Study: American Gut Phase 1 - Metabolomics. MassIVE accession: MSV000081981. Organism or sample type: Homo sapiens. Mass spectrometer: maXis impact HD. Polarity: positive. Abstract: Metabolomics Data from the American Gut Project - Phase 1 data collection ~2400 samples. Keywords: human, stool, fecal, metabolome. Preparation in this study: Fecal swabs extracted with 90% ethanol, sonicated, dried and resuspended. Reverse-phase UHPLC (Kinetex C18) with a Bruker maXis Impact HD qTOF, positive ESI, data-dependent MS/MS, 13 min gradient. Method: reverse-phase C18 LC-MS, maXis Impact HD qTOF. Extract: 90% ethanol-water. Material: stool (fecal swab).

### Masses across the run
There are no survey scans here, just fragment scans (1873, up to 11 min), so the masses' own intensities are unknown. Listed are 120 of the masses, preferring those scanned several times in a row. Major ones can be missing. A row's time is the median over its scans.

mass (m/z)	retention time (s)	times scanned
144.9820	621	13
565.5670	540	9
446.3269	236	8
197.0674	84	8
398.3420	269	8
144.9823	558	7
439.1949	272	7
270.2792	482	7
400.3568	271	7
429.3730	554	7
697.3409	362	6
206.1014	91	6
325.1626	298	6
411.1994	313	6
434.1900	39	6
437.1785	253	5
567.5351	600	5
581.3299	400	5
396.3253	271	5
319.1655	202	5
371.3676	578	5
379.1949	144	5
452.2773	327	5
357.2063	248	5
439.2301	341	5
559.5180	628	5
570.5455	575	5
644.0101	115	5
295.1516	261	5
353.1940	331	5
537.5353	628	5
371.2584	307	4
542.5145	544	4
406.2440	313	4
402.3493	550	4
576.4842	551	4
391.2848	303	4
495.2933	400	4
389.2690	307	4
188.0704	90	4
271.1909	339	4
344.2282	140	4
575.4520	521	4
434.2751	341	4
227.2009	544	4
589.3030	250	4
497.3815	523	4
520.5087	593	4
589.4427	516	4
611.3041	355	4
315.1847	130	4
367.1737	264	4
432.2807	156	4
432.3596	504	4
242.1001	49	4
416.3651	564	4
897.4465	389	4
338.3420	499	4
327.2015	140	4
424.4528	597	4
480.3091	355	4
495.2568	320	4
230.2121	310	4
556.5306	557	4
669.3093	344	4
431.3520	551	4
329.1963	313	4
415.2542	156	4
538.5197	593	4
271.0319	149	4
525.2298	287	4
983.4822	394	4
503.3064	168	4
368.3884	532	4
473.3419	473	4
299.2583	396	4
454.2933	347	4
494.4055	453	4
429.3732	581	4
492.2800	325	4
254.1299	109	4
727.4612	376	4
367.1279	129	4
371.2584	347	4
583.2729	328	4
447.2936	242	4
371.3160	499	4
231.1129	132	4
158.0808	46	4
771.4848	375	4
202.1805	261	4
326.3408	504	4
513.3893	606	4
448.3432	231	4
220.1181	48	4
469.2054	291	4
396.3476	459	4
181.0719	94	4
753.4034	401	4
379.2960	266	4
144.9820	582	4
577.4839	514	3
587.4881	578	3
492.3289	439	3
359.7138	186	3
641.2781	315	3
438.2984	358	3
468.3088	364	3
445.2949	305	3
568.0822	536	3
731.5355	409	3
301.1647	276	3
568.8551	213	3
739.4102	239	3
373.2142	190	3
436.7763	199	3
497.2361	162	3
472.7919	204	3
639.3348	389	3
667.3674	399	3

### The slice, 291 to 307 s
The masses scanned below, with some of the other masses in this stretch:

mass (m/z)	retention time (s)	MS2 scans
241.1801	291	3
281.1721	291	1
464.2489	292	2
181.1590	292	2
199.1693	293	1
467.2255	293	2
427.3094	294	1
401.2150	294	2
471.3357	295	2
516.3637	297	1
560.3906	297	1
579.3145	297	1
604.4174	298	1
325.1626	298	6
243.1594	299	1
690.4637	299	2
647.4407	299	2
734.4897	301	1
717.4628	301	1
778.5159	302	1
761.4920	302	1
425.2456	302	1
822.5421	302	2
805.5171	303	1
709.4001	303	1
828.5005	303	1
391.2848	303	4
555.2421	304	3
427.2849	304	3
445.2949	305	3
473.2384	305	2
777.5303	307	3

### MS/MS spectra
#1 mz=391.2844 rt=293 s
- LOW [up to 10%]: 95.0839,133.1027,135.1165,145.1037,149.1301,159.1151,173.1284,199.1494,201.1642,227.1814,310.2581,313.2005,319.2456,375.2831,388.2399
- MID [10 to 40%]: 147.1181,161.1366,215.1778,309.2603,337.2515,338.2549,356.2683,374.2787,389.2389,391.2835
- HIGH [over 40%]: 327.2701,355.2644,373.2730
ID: Ion formula C24H39O4+; adduct and structure open. A better scan would help confirm this.

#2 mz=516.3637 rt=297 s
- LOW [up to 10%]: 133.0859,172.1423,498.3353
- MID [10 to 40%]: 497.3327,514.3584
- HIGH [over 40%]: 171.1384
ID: Low-mass fragments fit 171.1384 C10H19O2+. Ranked ion formulas (unconfirmed): C26H50N3O7+, score 0.21.

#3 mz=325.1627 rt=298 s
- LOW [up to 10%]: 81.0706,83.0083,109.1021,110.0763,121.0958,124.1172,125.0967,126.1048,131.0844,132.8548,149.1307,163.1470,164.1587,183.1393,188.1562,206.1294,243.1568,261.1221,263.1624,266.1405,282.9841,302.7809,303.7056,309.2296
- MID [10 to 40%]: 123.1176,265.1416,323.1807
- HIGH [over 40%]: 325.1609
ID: Ion C15H26NaO6+, likely [M+Na]+ of C15H26O6; structure open. Estimated probability 0.96.
Fragment ions: 81.0706 C6H9+ | 109.1021 C8H13+ | 123.1176 C9H15+ | 125.0967 C8H13O+ | 243.1568 C11H24NaO4+ (loss of C4H2O2) | 263.1624 C14H24NaO3+ (loss of CH2O3) | 265.1416 C13H22NaO4+ (loss of C2H4O2) | 325.1609 precursor
Possible structures for C15H26O6 [M+Na]+ (probability): 2,2-bis(acetyloxymethyl)heptyl acetate, CCCCCC(COC(C)=O)(COC(C)=O)COC(C)=O, p=8% | (3,6-diacetyloxy-2,4-dimethylheptyl) acetate, CC(=O)OCC(C)C(OC(C)=O)C(C)CC(C)OC(C)=O, p=8% | none of these, p=84%

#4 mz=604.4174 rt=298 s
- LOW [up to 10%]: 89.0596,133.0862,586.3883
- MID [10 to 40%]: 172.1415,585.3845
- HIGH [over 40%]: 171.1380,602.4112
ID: Low-mass fragments fit 171.1380 C10H19O2+, 133.0862 C6H13O3+, 89.0596 C4H9O2+.

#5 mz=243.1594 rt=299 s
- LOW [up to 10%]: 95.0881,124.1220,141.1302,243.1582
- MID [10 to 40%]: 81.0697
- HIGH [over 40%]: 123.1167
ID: Ion C13H23O4+, likely [M+H]+ of C13H22O4; structure open. A better scan would help confirm this. Estimated probability 0.88.
Fragment ions: 81.0697 C6H9+ | 123.1167 C9H15+ | 243.1582 precursor

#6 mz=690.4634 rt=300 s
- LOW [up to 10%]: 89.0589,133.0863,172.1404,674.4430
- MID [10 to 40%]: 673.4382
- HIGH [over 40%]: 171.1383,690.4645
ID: [M+NH4]+ of C32H64O14, probably CCCCCCCC(=O)OCCOCCOCCOCCOCCOCCOCCOCCOCCOCCOCCOCCO. Estimated probability 0.78. Class: Fatty Acyls.
Fragment ions: 89.0589 C4H9O2+ | 133.0863 C6H13O3+ | 171.1383 C10H19O2+ | 673.4382 C32H65O14+ (loss of NH3) | 690.4645 precursor
Possible structures for C32H64O14 [M+NH4]+ (probability): CCCCCCCC(=O)OCCOCCOCCOCCOCCOCCOCCOCCOCCOCCOCCOCCO, p=78% | none of these, p=22%

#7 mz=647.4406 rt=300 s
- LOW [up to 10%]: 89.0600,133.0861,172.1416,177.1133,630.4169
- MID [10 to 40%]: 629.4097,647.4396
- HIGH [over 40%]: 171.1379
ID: Low-mass fragments fit 171.1379 C10H19O2+, 133.0861 C6H13O3+, 89.0600 C4H9O2+. Ranked ion formulas (unconfirmed): C40H59N2O5+, score 0.40.

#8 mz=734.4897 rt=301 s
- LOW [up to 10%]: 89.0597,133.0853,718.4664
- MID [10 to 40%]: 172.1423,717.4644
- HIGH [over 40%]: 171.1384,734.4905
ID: [M+NH4]+ of C34H68O15, probably CCCCCCCC(=O)OCCOCCOCCOCCOCCOCCOCCOCCOCCOCCOCCOCCOCCO. Estimated probability 0.74. Class: Fatty Acyls.
Fragment ions: 89.0597 C4H9O2+ | 133.0853 C6H13O3+ | 171.1384 C10H19O2+ | 717.4644 C34H69O15+ (loss of NH3) | 734.4905 precursor
Possible structures for C34H68O15 [M+NH4]+ (probability): CCCCCCCC(=O)OCCOCCOCCOCCOCCOCCOCCOCCOCCOCCOCCOCCOCCO, p=74% | CCCCC(CC)C(=O)OCCOCCOCCOCCOCCOCCOCCOCCOCCOCCOCCOCCOCCO, p=4% | none of these, p=22%

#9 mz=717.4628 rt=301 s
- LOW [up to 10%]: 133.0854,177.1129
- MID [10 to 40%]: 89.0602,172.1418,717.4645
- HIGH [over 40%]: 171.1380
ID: Appears at about the same time as scan 8, and together they fit one molecule, C34H68O15, as [M+NH4]+ there and [M+H]+ here. [M+H]+ of C34H68O15, probably CCCCCCCC(=O)OCCOCCOCCOCCOCCOCCOCCOCCOCCOCCOCCOCCOCCO. Estimated probability 0.74. Class: Fatty Acyls.
Fragment ions: 89.0602 C4H9O2+ | 133.0854 C6H13O3+ | 171.1380 C10H19O2+ | 177.1129 C8H17O4+ | 717.4645 precursor
Possible structures for C34H68O15 [M+H]+ (probability): CCCCCCCC(=O)OCCOCCOCCOCCOCCOCCOCCOCCOCCOCCOCCOCCOCCO, p=74% | none of these, p=26%

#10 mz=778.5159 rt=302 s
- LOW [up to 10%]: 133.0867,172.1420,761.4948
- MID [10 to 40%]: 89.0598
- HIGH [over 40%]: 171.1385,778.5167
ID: [M+NH4]+ of C36H72O16, probably CCCCCCCC(=O)OCCOCCOCCOCCOCCOCCOCCOCCOCCOCCOCCOCCOCCOCCO. Estimated probability 0.72. Class: Fatty Acyls.
Fragment ions: 89.0598 C4H9O2+ | 133.0867 C6H13O3+ | 171.1385 C10H19O2+ | 778.5167 precursor
Possible structures for C36H72O16 [M+NH4]+ (probability): CCCCCCCC(=O)OCCOCCOCCOCCOCCOCCOCCOCCOCCOCCOCCOCCOCCOCCO, p=72% | CCCCC(CC)C(=O)OCCOCCOCCOCCOCCOCCOCCOCCOCCOCCOCCOCCOCCOCCO, p=4% | none of these, p=24%

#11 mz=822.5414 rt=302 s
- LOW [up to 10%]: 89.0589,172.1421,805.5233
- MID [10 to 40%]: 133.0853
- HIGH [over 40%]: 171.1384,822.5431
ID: Ion formula probably C38H80NO17+. Another ion of the same compound would help confirm this. Estimated probability 0.68.
Fragment ions: 89.0589 C4H9O2+ | 133.0853 C6H13O3+ | 171.1384 C10H19O2+ | 822.5431 precursor

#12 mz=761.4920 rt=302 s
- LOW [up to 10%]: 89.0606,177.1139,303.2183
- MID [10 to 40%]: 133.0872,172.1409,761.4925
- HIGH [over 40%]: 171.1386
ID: Comes out with scan 10, and the two masses fit one molecule, C36H72O16, as [M+NH4]+ there and [M+H]+ here. So this ion is probably C36H73O16+.
Fragment ions: 89.0606 C4H9O2+ | 171.1386 C10H19O2+ | 761.4925 precursor
Possible structures for C36H72O16 [M+H]+ (probability): CCCCC(CC)C(=O)OCCOCCOCCOCCOCCOCCOCCOCCOCCOCCOCCOCCOCCOCCO, p=11% | CCCCCCCC(=O)OCCOCCOCCOCCOCCOCCOCCOCCOCCOCCOCCOCCOCCOCCO, p=8% | none of these, p=81%

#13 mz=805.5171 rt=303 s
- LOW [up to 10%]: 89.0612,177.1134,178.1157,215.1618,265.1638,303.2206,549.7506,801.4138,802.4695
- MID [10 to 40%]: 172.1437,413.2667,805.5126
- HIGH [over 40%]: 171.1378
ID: Ion formula probably C38H77O17+. A better scan would help confirm this. Estimated probability 0.72.
Fragment ions: 171.1378 C10H19O2+ | 805.5126 precursor
Possible structures for C38H76O17 [M+H]+ (probability): CCCCC(CC)C(=O)OCCOCCOCCOCCOCCOCCOCCOCCOCCOCCOCCOCCOCCOCCOCCO, p=9% | CCCCCCCC(=O)OCCOCCOCCOCCOCCOCCOCCOCCOCCOCCOCCOCCOCCOCCOCCO, p=6% | none of these, p=85%

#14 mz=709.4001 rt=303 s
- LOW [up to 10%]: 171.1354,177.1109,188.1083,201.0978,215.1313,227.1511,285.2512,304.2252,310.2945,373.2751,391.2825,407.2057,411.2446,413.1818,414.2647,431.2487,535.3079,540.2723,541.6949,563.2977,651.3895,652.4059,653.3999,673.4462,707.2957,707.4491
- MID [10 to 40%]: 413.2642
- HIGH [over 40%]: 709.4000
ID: Ion formula probably C32H62NaO15+. Another ion of the same compound would help confirm this.

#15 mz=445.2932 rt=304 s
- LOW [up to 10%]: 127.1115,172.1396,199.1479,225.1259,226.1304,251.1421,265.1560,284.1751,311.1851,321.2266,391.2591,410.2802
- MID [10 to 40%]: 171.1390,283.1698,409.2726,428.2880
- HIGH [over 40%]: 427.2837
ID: Ion formula probably C27H41O5+. A better scan would help confirm this. Estimated probability 0.73.
Fragment ions: 127.1115 C8H15O+ | 171.1390 C10H19O2+ | 199.1479 C15H19+ | 283.1698 C19H23O2+ | 311.1851 C17H27O5+ | 427.2837 C27H39O4+ (loss of H2O)

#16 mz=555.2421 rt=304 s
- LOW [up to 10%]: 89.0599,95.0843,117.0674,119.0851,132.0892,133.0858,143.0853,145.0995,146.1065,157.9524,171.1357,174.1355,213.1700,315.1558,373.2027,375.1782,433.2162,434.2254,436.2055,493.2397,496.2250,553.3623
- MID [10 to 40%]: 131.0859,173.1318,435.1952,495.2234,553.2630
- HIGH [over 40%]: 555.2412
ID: Ion formula probably C25H40NaO12+. A better scan would help confirm this. Estimated probability 0.75.
Fragment ions: 89.0599 C4H9O2+ | 119.0851 C9H11+ | 131.0859 C10H11+ | 133.0858 C6H13O3+ | 143.0853 C11H11+ | 173.1318 C13H17+ | 375.1782 C19H28NaO6+ | 493.2397 C24H38NaO9+ (loss of CH2O3) | 495.2234 C25H35O10+ | 555.2412 precursor

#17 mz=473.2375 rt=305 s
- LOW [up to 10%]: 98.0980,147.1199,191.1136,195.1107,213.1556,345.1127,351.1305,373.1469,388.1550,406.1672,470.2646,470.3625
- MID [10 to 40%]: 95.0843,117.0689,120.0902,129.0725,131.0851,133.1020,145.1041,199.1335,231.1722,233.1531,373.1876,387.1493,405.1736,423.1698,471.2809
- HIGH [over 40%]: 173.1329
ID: Ion formula probably C23H37O10+. Estimated probability 0.53.
Fragment ions: 131.0851 C10H11+ | 133.1020 C10H13+ | 173.1329 C13H17+ | 199.1335 C11H19O3+ | 233.1531 C15H21O2+

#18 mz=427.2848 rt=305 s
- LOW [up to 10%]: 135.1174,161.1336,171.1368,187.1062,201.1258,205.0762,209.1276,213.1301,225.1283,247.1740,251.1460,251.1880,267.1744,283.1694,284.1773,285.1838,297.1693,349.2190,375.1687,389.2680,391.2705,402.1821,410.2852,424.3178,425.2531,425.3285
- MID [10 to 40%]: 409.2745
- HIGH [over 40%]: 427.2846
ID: Ion formula probably C27H39O4+.

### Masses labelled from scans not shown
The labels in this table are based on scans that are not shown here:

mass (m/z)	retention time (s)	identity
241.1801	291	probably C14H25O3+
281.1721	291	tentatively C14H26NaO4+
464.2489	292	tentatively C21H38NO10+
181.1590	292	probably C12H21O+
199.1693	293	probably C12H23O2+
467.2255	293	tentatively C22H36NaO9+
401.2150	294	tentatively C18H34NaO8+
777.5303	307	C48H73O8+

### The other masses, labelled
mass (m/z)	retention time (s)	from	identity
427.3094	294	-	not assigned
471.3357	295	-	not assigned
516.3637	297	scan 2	not assigned
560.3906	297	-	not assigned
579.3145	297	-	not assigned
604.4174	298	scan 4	not assigned
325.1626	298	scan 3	probably C15H26O6 [M+Na]+
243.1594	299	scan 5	probably C13H22O4 [M+H]+
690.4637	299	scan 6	likely CCCCCCCC(=O)OCCOCCOCCOCCOCCOCCOCCOCCOCCOCCOCCOCCO, C32H64O14 [M+NH4]+, usually a lab contaminant
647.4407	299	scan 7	not assigned
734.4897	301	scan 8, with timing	probably [M+NH4]+ of the molecule that gives 717.4628 (C34H68O15), usually a lab contaminant
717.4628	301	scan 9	likely CCCCCCCC(=O)OCCOCCOCCOCCOCCOCCOCCOCCOCCOCCOCCOCCOCCO, C34H68O15 [M+H]+, usually a lab contaminant
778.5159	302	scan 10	likely CCCCCCCC(=O)OCCOCCOCCOCCOCCOCCOCCOCCOCCOCCOCCOCCOCCOCCO, C36H72O16 [M+NH4]+, usually a lab contaminant
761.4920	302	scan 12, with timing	probably [M+H]+ of the molecule that gives 778.5159 (C36H72O16), usually a lab contaminant
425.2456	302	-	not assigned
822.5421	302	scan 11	tentatively C38H80NO17+
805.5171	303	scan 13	tentatively C38H77O17+
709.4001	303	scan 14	tentatively C32H62NaO15+
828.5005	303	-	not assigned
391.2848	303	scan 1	probably C24H39O4+
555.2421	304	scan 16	tentatively C25H40NaO12+
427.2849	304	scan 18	tentatively C27H39O4+
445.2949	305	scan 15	tentatively C27H41O5+
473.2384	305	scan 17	tentatively C23H37O10+

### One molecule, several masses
- At 301 s, 2 masses probably come from one molecule, likely CCCCCCCC(=O)OCCOCCOCCOCCOCCOCCOCCOCCOCCOCCOCCOCCOCCO (C34H68O15), usually a lab contaminant: 717.4628 [M+H]+ and 734.4897 [M+NH4]+.
- At 302 s, 2 masses probably come from one molecule, likely CCCCCCCC(=O)OCCOCCOCCOCCOCCOCCOCCOCCOCCOCCOCCOCCOCCOCCO (C36H72O16), usually a lab contaminant: 778.5159 [M+NH4]+ and 761.4920 [M+H]+.